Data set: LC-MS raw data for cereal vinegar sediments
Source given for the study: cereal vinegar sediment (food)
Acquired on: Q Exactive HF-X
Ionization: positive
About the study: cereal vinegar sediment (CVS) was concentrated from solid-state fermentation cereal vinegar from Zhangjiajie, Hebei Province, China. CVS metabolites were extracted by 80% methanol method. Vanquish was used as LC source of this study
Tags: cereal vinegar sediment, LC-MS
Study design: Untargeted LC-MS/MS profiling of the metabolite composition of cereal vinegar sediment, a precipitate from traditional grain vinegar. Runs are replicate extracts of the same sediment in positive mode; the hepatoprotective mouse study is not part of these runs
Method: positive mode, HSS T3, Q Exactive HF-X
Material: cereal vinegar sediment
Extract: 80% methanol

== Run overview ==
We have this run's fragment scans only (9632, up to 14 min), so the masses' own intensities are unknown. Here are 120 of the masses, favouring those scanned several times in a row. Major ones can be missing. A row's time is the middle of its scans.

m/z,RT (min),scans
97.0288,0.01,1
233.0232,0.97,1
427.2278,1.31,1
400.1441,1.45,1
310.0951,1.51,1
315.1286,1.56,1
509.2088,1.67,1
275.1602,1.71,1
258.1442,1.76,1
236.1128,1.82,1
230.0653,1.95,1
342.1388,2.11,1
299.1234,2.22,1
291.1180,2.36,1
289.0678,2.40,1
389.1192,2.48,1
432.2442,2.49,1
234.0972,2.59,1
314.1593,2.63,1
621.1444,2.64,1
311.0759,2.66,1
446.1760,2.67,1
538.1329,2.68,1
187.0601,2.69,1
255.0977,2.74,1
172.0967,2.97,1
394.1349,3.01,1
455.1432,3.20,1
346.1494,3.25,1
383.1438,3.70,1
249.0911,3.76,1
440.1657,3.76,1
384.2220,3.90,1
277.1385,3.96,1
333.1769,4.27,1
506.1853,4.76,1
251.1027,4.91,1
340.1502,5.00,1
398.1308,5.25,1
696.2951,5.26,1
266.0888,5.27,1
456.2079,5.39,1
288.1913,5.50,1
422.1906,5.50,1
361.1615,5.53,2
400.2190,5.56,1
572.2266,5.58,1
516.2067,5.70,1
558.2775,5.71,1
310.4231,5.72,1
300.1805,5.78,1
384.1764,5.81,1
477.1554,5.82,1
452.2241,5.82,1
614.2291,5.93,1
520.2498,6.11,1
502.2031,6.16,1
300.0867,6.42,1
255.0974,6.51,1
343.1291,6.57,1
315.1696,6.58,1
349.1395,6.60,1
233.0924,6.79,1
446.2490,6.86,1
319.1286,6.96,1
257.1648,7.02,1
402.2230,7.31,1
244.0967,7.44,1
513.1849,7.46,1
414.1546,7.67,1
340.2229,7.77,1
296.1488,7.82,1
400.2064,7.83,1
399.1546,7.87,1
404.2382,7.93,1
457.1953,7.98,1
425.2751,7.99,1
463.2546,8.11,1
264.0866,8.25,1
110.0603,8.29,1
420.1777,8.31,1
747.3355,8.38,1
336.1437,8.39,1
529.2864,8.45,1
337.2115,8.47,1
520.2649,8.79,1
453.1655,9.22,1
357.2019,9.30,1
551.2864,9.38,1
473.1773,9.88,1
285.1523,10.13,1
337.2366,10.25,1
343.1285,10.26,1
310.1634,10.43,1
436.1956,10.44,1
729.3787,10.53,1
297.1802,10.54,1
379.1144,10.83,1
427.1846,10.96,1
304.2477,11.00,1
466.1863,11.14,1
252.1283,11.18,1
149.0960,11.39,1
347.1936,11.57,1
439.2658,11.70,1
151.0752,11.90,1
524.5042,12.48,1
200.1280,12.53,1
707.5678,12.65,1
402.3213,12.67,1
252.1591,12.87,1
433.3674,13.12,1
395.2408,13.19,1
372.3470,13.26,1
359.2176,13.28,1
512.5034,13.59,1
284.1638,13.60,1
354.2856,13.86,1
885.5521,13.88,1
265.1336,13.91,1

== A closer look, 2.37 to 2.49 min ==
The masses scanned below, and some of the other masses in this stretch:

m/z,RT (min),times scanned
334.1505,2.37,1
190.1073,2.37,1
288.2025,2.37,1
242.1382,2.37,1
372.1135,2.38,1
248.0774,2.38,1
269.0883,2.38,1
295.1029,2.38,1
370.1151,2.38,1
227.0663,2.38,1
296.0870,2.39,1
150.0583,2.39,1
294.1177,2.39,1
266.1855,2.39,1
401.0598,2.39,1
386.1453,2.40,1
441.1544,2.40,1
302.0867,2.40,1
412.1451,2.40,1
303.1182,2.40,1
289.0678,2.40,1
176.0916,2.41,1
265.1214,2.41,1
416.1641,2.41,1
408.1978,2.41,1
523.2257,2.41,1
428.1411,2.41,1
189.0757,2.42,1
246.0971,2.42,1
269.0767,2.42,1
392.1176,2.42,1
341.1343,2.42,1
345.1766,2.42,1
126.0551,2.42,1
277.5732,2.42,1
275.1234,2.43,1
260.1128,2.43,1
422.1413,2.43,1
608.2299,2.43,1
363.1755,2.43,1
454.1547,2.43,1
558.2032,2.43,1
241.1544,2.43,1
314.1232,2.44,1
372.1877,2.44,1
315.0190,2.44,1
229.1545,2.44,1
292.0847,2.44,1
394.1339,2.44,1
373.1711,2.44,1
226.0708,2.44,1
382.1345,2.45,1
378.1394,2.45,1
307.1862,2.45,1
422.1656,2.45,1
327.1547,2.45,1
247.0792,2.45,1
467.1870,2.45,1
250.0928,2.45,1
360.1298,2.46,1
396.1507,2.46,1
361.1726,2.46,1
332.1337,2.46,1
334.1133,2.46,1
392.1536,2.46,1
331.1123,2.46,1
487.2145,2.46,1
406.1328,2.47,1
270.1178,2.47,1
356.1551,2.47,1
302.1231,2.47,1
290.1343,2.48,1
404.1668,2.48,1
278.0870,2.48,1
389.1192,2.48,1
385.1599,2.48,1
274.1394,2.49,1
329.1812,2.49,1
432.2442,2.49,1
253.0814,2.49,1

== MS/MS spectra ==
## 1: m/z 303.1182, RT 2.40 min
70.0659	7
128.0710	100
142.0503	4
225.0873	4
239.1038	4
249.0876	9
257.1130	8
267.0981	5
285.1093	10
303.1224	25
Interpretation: Ion formula C12H19N2O7+; adduct and structure open. Likely class: Carboxylic acids and derivatives.
Peak formulas, by exact mass:
  m/z 70.0659 C4H8N+
  m/z 128.0710 C6H10NO2+
  m/z 142.0503 C6H8NO3+
  m/z 225.0873 C10H13N2O4+ (C2H6O3 lost)
  m/z 249.0876 C12H13N2O4+ (3 H2O lost)
  m/z 267.0981 C12H15N2O5+ (2 H2O lost)
  m/z 285.1093 C12H17N2O6+ (H2O lost)
  m/z 303.1224 C12H19N2O7+ (precursor)

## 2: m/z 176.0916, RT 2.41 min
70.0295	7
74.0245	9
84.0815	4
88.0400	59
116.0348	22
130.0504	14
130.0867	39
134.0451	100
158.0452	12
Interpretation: Likely formula C7H13NO4 ([M+H]+, ion C7H14NO4+). Likely class: Carboxylic acids and derivatives.
Peak formulas, by exact mass:
  m/z 70.0295 C3H4NO+
  m/z 74.0245 C2H4NO2+
  m/z 84.0815 C5H10N+ (C2H4O4 lost)
  m/z 88.0400 C3H6NO2+ (C4H8O2 lost)
  m/z 116.0348 C4H6NO3+ (C3H8O lost)
  m/z 130.0504 C5H8NO3+ (C2H6O lost)
  m/z 130.0867 C6H12NO2+ (CH2O2 lost)
  m/z 134.0451 C4H8NO4+ (C3H6 lost)
Ranked candidates for C7H13NO4 [M+H]+:
  2-(propan-2-ylamino)butanedioic acid, CC(C)NC(CC(=O)O)C(=O)O 18%
  other 82%

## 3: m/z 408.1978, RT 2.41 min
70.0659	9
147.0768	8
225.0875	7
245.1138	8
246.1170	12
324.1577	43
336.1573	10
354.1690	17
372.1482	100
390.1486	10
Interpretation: Tentative composition C16H30N3O9+. Another ion of the same compound would help confirm this. Some main peaks are unassigned, so the spectrum may be mixed.

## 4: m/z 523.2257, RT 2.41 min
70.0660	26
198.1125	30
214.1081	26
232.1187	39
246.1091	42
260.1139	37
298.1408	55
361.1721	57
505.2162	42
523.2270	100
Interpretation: Small ions: 70.0660 C4H8N+.

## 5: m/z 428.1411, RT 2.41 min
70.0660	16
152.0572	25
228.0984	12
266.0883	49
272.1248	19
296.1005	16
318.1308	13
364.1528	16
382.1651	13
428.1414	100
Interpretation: Losses from the precursor: C5H8O4 to 296.1005.

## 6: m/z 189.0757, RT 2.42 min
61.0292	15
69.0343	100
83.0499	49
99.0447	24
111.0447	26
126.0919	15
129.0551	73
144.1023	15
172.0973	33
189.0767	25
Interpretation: Ion formula C8H13O5+; adduct and structure open.
Peak formulas, by exact mass:
  m/z 61.0292 C2H5O2+
  m/z 69.0343 C4H5O+
  m/z 83.0499 C5H7O+
  m/z 99.0447 C5H7O2+ (C3H6O3 lost)
  m/z 111.0447 C6H7O2+ (C2H6O3 lost)
  m/z 129.0551 C6H9O3+ (C2H4O2 lost)
  m/z 189.0767 C8H13O5+ (precursor)

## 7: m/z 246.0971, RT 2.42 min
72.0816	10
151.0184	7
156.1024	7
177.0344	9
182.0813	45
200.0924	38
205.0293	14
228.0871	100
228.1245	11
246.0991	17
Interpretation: Likely formula C10H15NO6 ([M+H]+, ion C10H16NO6+).
Peak formulas, by exact mass:
  m/z 72.0816 C4H10N+
  m/z 156.1024 C8H14NO2+ (C2H2O4 lost)
  m/z 182.0813 C9H12NO3+ (CH2O2 + H2O lost)
  m/z 200.0924 C9H14NO4+ (CH2O2 lost)
  m/z 228.0871 C10H14NO5+ (H2O lost)
  m/z 246.0991 C10H16NO6+ (precursor)

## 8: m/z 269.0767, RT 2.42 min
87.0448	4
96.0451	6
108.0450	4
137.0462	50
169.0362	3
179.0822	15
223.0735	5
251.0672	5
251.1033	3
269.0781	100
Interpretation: Tentative composition C11H13N2O6+.

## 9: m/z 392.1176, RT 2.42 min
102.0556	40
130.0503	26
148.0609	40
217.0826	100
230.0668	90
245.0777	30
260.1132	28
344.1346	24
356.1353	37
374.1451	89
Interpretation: Losses from the precursor: C6H10O5 to 230.0668. Small ions: 148.0609 C5H10NO4+, 130.0503 C5H8NO3+, 102.0556 C4H8NO2+.

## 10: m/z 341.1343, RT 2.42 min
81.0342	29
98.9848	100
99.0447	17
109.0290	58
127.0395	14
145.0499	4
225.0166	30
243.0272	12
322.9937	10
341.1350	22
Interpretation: Small ions: 127.0395 C6H7O3+, 109.0290 C6H5O2+, 99.0447 C5H7O2+, 81.0342 C5H5O+.

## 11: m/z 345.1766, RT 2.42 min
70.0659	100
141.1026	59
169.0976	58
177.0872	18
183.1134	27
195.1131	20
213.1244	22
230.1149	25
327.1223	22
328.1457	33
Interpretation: Likely formula C14H24N4O6 ([M+H]+, ion C14H25N4O6+). Likely class: Polypeptides.
Peak formulas, by exact mass:
  m/z 70.0659 C4H8N+
  m/z 141.1026 C7H13N2O+
  m/z 169.0976 C8H13N2O2+
  m/z 177.0872 C6H13N2O4+
  m/z 183.1134 C9H15N2O2+
  m/z 195.1131 C10H15N2O2+
  m/z 213.1244 C10H17N2O3+
  m/z 230.1149 C9H16N3O4+
Ranked candidates for C14H24N4O6 [M+H]+:
  CC(NC(=O)C1CCCN1)C(=O)NC(C(=O)NCC(=O)O)C(C)O (in silico) 19%
  CC(NC(=O)C(CO)NC(=O)C(C)NC(=O)C1CCCN1)C(=O)O 11%
  other 70%

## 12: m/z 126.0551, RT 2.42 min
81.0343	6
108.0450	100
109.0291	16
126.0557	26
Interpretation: Ion formula C6H8NO2+; adduct and structure open. Likely class: Phenols.
Peak formulas, by exact mass:
  m/z 81.0343 C5H5O+ (CH3NO lost)
  m/z 108.0450 C6H6NO+ (H2O lost)
  m/z 109.0291 C6H5O2+ (NH3 lost)
  m/z 126.0557 C6H8NO2+ (precursor)

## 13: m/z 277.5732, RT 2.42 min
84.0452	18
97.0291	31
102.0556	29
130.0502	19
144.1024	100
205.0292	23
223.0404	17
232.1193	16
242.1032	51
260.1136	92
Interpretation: Unknown.

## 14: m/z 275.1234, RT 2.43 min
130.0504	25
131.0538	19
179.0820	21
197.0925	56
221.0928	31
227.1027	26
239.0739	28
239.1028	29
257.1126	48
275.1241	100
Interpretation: Likely formula C11H18N2O6 ([M+H]+, ion C11H19N2O6+).
Peak formulas, by exact mass:
  m/z 130.0504 C5H8NO3+
  m/z 179.0820 C9H11N2O2+
  m/z 197.0925 C9H13N2O3+ (C2H6O3 lost)
  m/z 221.0928 C11H13N2O3+ (3 H2O lost)
  m/z 227.1027 C10H15N2O4+ (CH4O2 lost)
  m/z 239.1028 C11H15N2O4+ (2 H2O lost)
  m/z 275.1241 C11H19N2O6+ (precursor)

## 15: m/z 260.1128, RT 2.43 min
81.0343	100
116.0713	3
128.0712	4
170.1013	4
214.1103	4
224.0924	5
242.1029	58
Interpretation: Ion formula C11H18NO6+; adduct and structure open. Likely class: Organooxygen compounds.
Peak formulas, by exact mass:
  m/z 81.0343 C5H5O+
  m/z 128.0712 C6H10NO2+
  m/z 224.0924 C11H14NO4+ (2 H2O lost)
  m/z 242.1029 C11H16NO5+ (H2O lost)

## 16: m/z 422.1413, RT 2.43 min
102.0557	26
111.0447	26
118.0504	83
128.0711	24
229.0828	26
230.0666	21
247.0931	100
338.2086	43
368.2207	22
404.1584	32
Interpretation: Likely formula C15H23N3O11 ([M+H]+, ion C15H24N3O11+).
Peak formulas, by exact mass:
  m/z 102.0557 C4H8NO2+
  m/z 111.0447 C6H7O2+
  m/z 118.0504 C4H8NO3+
  m/z 128.0711 C6H10NO2+
  m/z 229.0828 C9H13N2O5+
  m/z 230.0666 C9H12NO6+
  m/z 247.0931 C9H15N2O6+

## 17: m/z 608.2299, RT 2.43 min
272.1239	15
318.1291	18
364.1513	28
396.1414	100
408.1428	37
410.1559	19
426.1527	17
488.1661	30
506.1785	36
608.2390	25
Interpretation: No annotation.

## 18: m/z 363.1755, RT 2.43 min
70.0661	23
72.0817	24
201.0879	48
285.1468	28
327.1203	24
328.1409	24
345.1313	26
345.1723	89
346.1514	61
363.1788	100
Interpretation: Tentative composition C15H27N2O8+. Another ion of the same compound would help confirm this.
Peak formulas, by exact mass:
  m/z 70.0661 C4H8N+
  m/z 72.0817 C4H10N+
  m/z 201.0879 C8H13N2O4+
  m/z 285.1468 C13H21N2O5+ (C2H6O3 lost)
  m/z 328.1409 C15H22NO7+ (H2O + NH3 lost)
  m/z 346.1514 C15H24NO8+ (NH3 lost)
  m/z 363.1788 C15H27N2O8+ (precursor)

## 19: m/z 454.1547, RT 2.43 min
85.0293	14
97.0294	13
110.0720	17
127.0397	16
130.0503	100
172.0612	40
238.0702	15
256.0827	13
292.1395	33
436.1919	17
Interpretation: Likely formula C17H27NO13 ([M+H]+, ion C17H28NO13+).
Peak formulas, by exact mass:
  m/z 85.0293 C4H5O2+
  m/z 97.0294 C5H5O2+
  m/z 127.0397 C6H7O3+
  m/z 130.0503 C5H8NO3+
  m/z 172.0612 C7H10NO4+
  m/z 256.0827 C11H14NO6+
  m/z 292.1395 C12H22NO7+

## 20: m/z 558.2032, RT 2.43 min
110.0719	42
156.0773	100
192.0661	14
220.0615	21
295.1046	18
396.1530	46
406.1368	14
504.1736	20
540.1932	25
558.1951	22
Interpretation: Level 4: C24H25F2N9O5 | [M+H]+.
Peak formulas, by exact mass:
  m/z 110.0719 C5H8N3+
  m/z 156.0773 C6H10N3O2+
  m/z 192.0661 C10H10NO3+
  m/z 504.1736 C24H20F2N9O2+ (3 H2O lost)
  m/z 540.1932 C24H24F2N9O4+ (H2O lost)

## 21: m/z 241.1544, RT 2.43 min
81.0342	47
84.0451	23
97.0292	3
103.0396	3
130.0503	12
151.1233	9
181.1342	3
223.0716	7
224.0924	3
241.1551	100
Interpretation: Tentative composition C12H21N2O3+.
Peak formulas, by exact mass:
  m/z 81.0342 C5H5O+
  m/z 84.0451 C4H6NO+
  m/z 97.0292 C5H5O2+
  m/z 103.0396 C4H7O3+
  m/z 130.0503 C5H8NO3+
  m/z 151.1233 C9H15N2+ (C3H6O3 lost)
  m/z 181.1342 C10H17N2O+ (C2H4O2 lost)
  m/z 241.1551 C12H21N2O3+ (precursor)

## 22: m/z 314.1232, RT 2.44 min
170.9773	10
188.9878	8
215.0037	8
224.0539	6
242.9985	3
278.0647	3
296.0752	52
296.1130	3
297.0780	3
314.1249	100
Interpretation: Ion formula C14H20NO7+; adduct and structure open. Another ion of the same compound would help confirm this.

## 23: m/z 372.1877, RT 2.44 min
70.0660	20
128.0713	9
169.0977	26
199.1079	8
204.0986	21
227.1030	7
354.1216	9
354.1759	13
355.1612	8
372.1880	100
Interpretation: Likely formula C15H25N5O6 ([M+H]+, ion C15H26N5O6+).
Peak formulas, by exact mass:
  m/z 70.0660 C4H8N+
  m/z 128.0713 C6H10NO2+
  m/z 169.0977 C8H13N2O2+
  m/z 199.1079 C9H15N2O3+
  m/z 204.0986 C7H14N3O4+
  m/z 227.1030 C10H15N2O4+
  m/z 372.1880 C15H26N5O6+ (precursor)

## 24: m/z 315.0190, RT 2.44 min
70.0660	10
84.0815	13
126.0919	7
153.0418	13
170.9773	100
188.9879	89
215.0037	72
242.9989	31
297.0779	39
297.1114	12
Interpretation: Small ions: 84.0815 C5H10N+, 70.0660 C4H8N+.

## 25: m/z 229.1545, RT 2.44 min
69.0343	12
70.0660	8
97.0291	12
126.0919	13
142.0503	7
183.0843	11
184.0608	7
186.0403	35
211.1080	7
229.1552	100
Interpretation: Tentative composition C11H21N2O3+. This spectrum alone may not be enough to confirm it.

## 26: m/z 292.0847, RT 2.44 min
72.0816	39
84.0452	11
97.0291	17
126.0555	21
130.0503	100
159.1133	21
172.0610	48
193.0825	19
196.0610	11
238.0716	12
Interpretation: Candidate ion formulas, none certain: C11H18NO6S+ 0.32. Small ions: 130.0503 C5H8NO3+, 126.0555 C6H8NO2+, 97.0291 C5H5O2+, 84.0452 C4H6NO+, 72.0816 C4H10N+.

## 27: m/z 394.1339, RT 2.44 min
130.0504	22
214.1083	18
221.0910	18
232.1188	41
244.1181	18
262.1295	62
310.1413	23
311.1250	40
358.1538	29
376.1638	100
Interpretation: Small ions: 130.0504 C5H8NO3+.

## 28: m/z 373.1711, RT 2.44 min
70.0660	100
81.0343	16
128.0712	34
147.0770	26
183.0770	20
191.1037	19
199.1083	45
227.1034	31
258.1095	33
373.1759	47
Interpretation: Likely formula C15H24N4O7 ([M+H]+, ion C15H25N4O7+). Likely class: Carboxylic acids and derivatives.
Peak formulas, by exact mass:
  m/z 70.0660 C4H8N+
  m/z 81.0343 C5H5O+
  m/z 128.0712 C6H10NO2+
  m/z 147.0770 C5H11N2O3+
  m/z 183.0770 C8H11N2O3+
  m/z 191.1037 C7H15N2O4+
  m/z 199.1083 C9H15N2O3+
  m/z 227.1034 C10H15N2O4+
  m/z 258.1095 C10H16N3O5+
  m/z 373.1759 C15H25N4O7+ (precursor)

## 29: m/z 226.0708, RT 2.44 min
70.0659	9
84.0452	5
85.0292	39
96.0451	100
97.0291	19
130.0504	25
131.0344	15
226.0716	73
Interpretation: Ion formula C10H12NO5+; adduct and structure open.
Peak formulas, by exact mass:
  m/z 70.0659 C4H8N+
  m/z 84.0452 C4H6NO+
  m/z 85.0292 C4H5O2+
  m/z 96.0451 C5H6NO+
  m/z 97.0291 C5H5O2+
  m/z 130.0504 C5H8NO3+ (C5H4O2 lost)
  m/z 131.0344 C5H7O4+ (C5H5NO lost)
  m/z 226.0716 C10H12NO5+ (precursor)

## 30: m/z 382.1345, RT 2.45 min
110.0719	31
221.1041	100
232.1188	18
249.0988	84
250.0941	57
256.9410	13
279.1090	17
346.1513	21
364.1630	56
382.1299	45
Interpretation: Losses from the precursor: C5H8O4 to 250.0941. Small ions: 110.0719 C5H8N3+.

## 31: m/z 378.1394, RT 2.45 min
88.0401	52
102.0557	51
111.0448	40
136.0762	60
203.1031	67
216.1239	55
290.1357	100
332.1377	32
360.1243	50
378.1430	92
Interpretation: Tentative composition C15H24NO10+. Another ion of the same compound would help confirm this.
Peak formulas, by exact mass:
  m/z 88.0401 C3H6NO2+
  m/z 102.0557 C4H8NO2+
  m/z 111.0448 C6H7O2+
  m/z 136.0762 C8H10NO+
  m/z 216.1239 C10H18NO4+
  m/z 378.1430 C15H24NO10+ (precursor)

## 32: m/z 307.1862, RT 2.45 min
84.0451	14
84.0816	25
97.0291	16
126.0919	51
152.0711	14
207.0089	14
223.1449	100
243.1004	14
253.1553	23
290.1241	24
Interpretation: Likely formula C13H26N2O6 ([M+H]+, ion C13H27N2O6+).
Peak formulas, by exact mass:
  m/z 84.0451 C4H6NO+
  m/z 84.0816 C5H10N+
  m/z 97.0291 C5H5O2+
  m/z 126.0919 C7H12NO+
  m/z 152.0711 C8H10NO2+
  m/z 223.1449 C12H19N2O2+
  m/z 253.1553 C13H21N2O3+ (3 H2O lost)

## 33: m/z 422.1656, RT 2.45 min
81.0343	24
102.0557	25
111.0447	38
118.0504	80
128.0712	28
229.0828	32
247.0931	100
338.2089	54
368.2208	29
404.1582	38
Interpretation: Tentative composition C17H28NO11+. Another ion of the same compound would help confirm this.

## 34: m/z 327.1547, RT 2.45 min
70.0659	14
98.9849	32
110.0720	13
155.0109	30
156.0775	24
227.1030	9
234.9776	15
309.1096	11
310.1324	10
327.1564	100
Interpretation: Small ions: 156.0775 C6H10N3O2+, 110.0720 C5H8N3+, 70.0659 C4H8N+.

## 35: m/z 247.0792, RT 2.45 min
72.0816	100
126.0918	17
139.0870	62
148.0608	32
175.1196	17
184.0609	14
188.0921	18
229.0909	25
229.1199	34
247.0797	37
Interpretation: Small ions: 139.0870 C7H11N2O+, 126.0918 C7H12NO+, 72.0816 C4H10N+.

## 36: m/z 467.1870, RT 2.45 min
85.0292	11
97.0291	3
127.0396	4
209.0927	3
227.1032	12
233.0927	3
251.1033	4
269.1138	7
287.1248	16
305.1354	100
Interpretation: Ion formula C18H31N2O12+; adduct and structure open.
Peak formulas, by exact mass:
  m/z 85.0292 C4H5O2+
  m/z 227.1032 C10H15N2O4+
  m/z 251.1033 C12H15N2O4+
  m/z 269.1138 C12H17N2O5+
  m/z 287.1248 C12H19N2O6+
  m/z 305.1354 C12H21N2O7+

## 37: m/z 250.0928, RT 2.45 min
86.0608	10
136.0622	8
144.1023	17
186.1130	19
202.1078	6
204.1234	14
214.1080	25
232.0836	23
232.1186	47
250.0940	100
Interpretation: Losses from the precursor: H2O to 232.0836. Small ions: 144.1023 C7H14NO2+, 136.0622 C5H6N5+, 86.0608 C4H8NO+.

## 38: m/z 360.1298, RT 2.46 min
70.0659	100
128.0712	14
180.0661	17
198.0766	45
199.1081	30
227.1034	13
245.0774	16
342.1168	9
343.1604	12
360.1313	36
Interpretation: Small ions: 128.0712 C6H10NO2+, 70.0659 C4H8N+.

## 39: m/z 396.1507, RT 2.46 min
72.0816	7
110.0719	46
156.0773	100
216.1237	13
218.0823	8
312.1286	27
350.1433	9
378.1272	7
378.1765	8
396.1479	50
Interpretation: Candidate ion formulas, none certain: C16H22N5O7+ 0.10. Small ions: 156.0773 C6H10N3O2+, 110.0719 C5H8N3+, 72.0816 C4H10N+.

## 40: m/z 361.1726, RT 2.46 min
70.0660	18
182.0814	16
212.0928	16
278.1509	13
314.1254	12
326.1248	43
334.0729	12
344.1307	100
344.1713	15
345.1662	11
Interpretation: Not annotated.

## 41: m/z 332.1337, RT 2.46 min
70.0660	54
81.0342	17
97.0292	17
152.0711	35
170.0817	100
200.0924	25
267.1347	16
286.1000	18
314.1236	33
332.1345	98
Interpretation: Ion formula C14H22NO8+; adduct and structure open.
Peak formulas, by exact mass:
  m/z 70.0660 C4H8N+
  m/z 81.0342 C5H5O+
  m/z 97.0292 C5H5O2+
  m/z 152.0711 C8H10NO2+
  m/z 170.0817 C8H12NO3+
  m/z 200.0924 C9H14NO4+
  m/z 332.1345 C14H22NO8+ (precursor)

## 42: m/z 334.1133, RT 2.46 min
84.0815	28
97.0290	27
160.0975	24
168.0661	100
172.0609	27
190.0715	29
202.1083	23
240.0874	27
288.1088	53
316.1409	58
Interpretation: Ion formula C13H20NO9+; adduct and structure open.
Peak formulas, by exact mass:
  m/z 84.0815 C5H10N+
  m/z 97.0290 C5H5O2+
  m/z 160.0975 C7H14NO3+
  m/z 168.0661 C8H10NO3+
  m/z 172.0609 C7H10NO4+
  m/z 190.0715 C7H12NO5+
  m/z 202.1083 C9H16NO4+
  m/z 240.0874 C11H14NO5+ (C2H6O4 lost)
  m/z 288.1088 C12H18NO7+ (CH2O2 lost)

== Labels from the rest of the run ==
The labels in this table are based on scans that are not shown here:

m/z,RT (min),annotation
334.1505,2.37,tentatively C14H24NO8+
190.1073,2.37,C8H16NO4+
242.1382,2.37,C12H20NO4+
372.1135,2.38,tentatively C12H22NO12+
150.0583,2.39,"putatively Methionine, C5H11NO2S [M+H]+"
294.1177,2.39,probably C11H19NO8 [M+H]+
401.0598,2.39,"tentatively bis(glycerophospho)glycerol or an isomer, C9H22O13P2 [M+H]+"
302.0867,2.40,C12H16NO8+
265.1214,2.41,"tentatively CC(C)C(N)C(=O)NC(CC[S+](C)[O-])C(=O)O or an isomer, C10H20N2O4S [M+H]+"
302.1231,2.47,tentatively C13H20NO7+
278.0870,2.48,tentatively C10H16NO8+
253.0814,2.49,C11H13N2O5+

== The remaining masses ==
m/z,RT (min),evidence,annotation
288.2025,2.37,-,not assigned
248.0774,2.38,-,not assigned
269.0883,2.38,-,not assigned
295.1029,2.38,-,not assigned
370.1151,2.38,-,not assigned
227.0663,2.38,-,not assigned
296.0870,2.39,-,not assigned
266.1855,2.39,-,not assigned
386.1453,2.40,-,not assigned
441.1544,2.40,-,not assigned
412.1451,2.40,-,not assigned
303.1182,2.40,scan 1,C12H19N2O7+
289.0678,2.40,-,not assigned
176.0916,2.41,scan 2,probably C7H13NO4 [M+H]+
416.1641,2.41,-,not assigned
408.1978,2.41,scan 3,tentatively C16H30N3O9+ (the spectrum may be mixed)
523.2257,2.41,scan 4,not assigned
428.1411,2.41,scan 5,not assigned
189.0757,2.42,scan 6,C8H13O5+
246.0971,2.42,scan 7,probably C10H15NO6 [M+H]+
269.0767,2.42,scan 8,tentatively C11H13N2O6+
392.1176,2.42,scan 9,not assigned
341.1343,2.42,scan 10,not assigned
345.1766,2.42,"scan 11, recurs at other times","probably C14H24N4O6 [M+H]+ (perhaps background, or a peak's tail)"
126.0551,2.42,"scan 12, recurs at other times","C6H8NO2+ (perhaps background, or a peak's tail)"
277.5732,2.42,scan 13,not assigned
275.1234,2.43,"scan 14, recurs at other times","probably C11H18N2O6 [M+H]+ (perhaps background, or a peak's tail)"
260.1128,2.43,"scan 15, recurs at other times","C11H18NO6+ (perhaps background, or a peak's tail)"
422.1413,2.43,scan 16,probably C15H23N3O11 [M+H]+
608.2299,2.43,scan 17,not assigned
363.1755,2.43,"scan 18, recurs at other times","tentatively C15H27N2O8+ (perhaps background, or a peak's tail)"
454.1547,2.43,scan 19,probably C17H27NO13 [M+H]+
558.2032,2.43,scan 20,probably C24H25F2N9O5 [M+H]+
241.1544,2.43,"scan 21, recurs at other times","tentatively C12H21N2O3+ (perhaps background, or a peak's tail)"
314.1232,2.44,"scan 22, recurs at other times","probably C14H20NO7+ (perhaps background, or a peak's tail)"
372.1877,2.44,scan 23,probably C15H25N5O6 [M+H]+
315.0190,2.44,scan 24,not assigned
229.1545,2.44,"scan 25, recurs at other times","tentatively C11H21N2O3+ (perhaps background, or a peak's tail)"
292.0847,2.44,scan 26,not assigned
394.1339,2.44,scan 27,not assigned
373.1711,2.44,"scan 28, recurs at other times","probably C15H24N4O7 [M+H]+ (perhaps background, or a peak's tail)"
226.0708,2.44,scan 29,C10H12NO5+
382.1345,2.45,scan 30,not assigned
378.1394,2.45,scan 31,tentatively C15H24NO10+
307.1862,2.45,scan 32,probably C13H26N2O6 [M+H]+
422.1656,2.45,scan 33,tentatively C17H28NO11+
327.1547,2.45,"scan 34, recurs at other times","not assigned (perhaps background, or a peak's tail)"
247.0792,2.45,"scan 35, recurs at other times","not assigned (perhaps background, or a peak's tail)"
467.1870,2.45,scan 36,C18H31N2O12+
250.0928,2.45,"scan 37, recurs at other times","not assigned (perhaps background, or a peak's tail)"
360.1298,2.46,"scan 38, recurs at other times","not assigned (perhaps background, or a peak's tail)"
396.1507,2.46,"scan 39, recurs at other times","not assigned (perhaps background, or a peak's tail)"
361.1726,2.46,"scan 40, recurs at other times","not assigned (perhaps background, or a peak's tail)"
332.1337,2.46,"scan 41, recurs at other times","C14H22NO8+ (perhaps background, or a peak's tail)"
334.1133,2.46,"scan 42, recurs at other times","C13H20NO9+ (perhaps background, or a peak's tail)"
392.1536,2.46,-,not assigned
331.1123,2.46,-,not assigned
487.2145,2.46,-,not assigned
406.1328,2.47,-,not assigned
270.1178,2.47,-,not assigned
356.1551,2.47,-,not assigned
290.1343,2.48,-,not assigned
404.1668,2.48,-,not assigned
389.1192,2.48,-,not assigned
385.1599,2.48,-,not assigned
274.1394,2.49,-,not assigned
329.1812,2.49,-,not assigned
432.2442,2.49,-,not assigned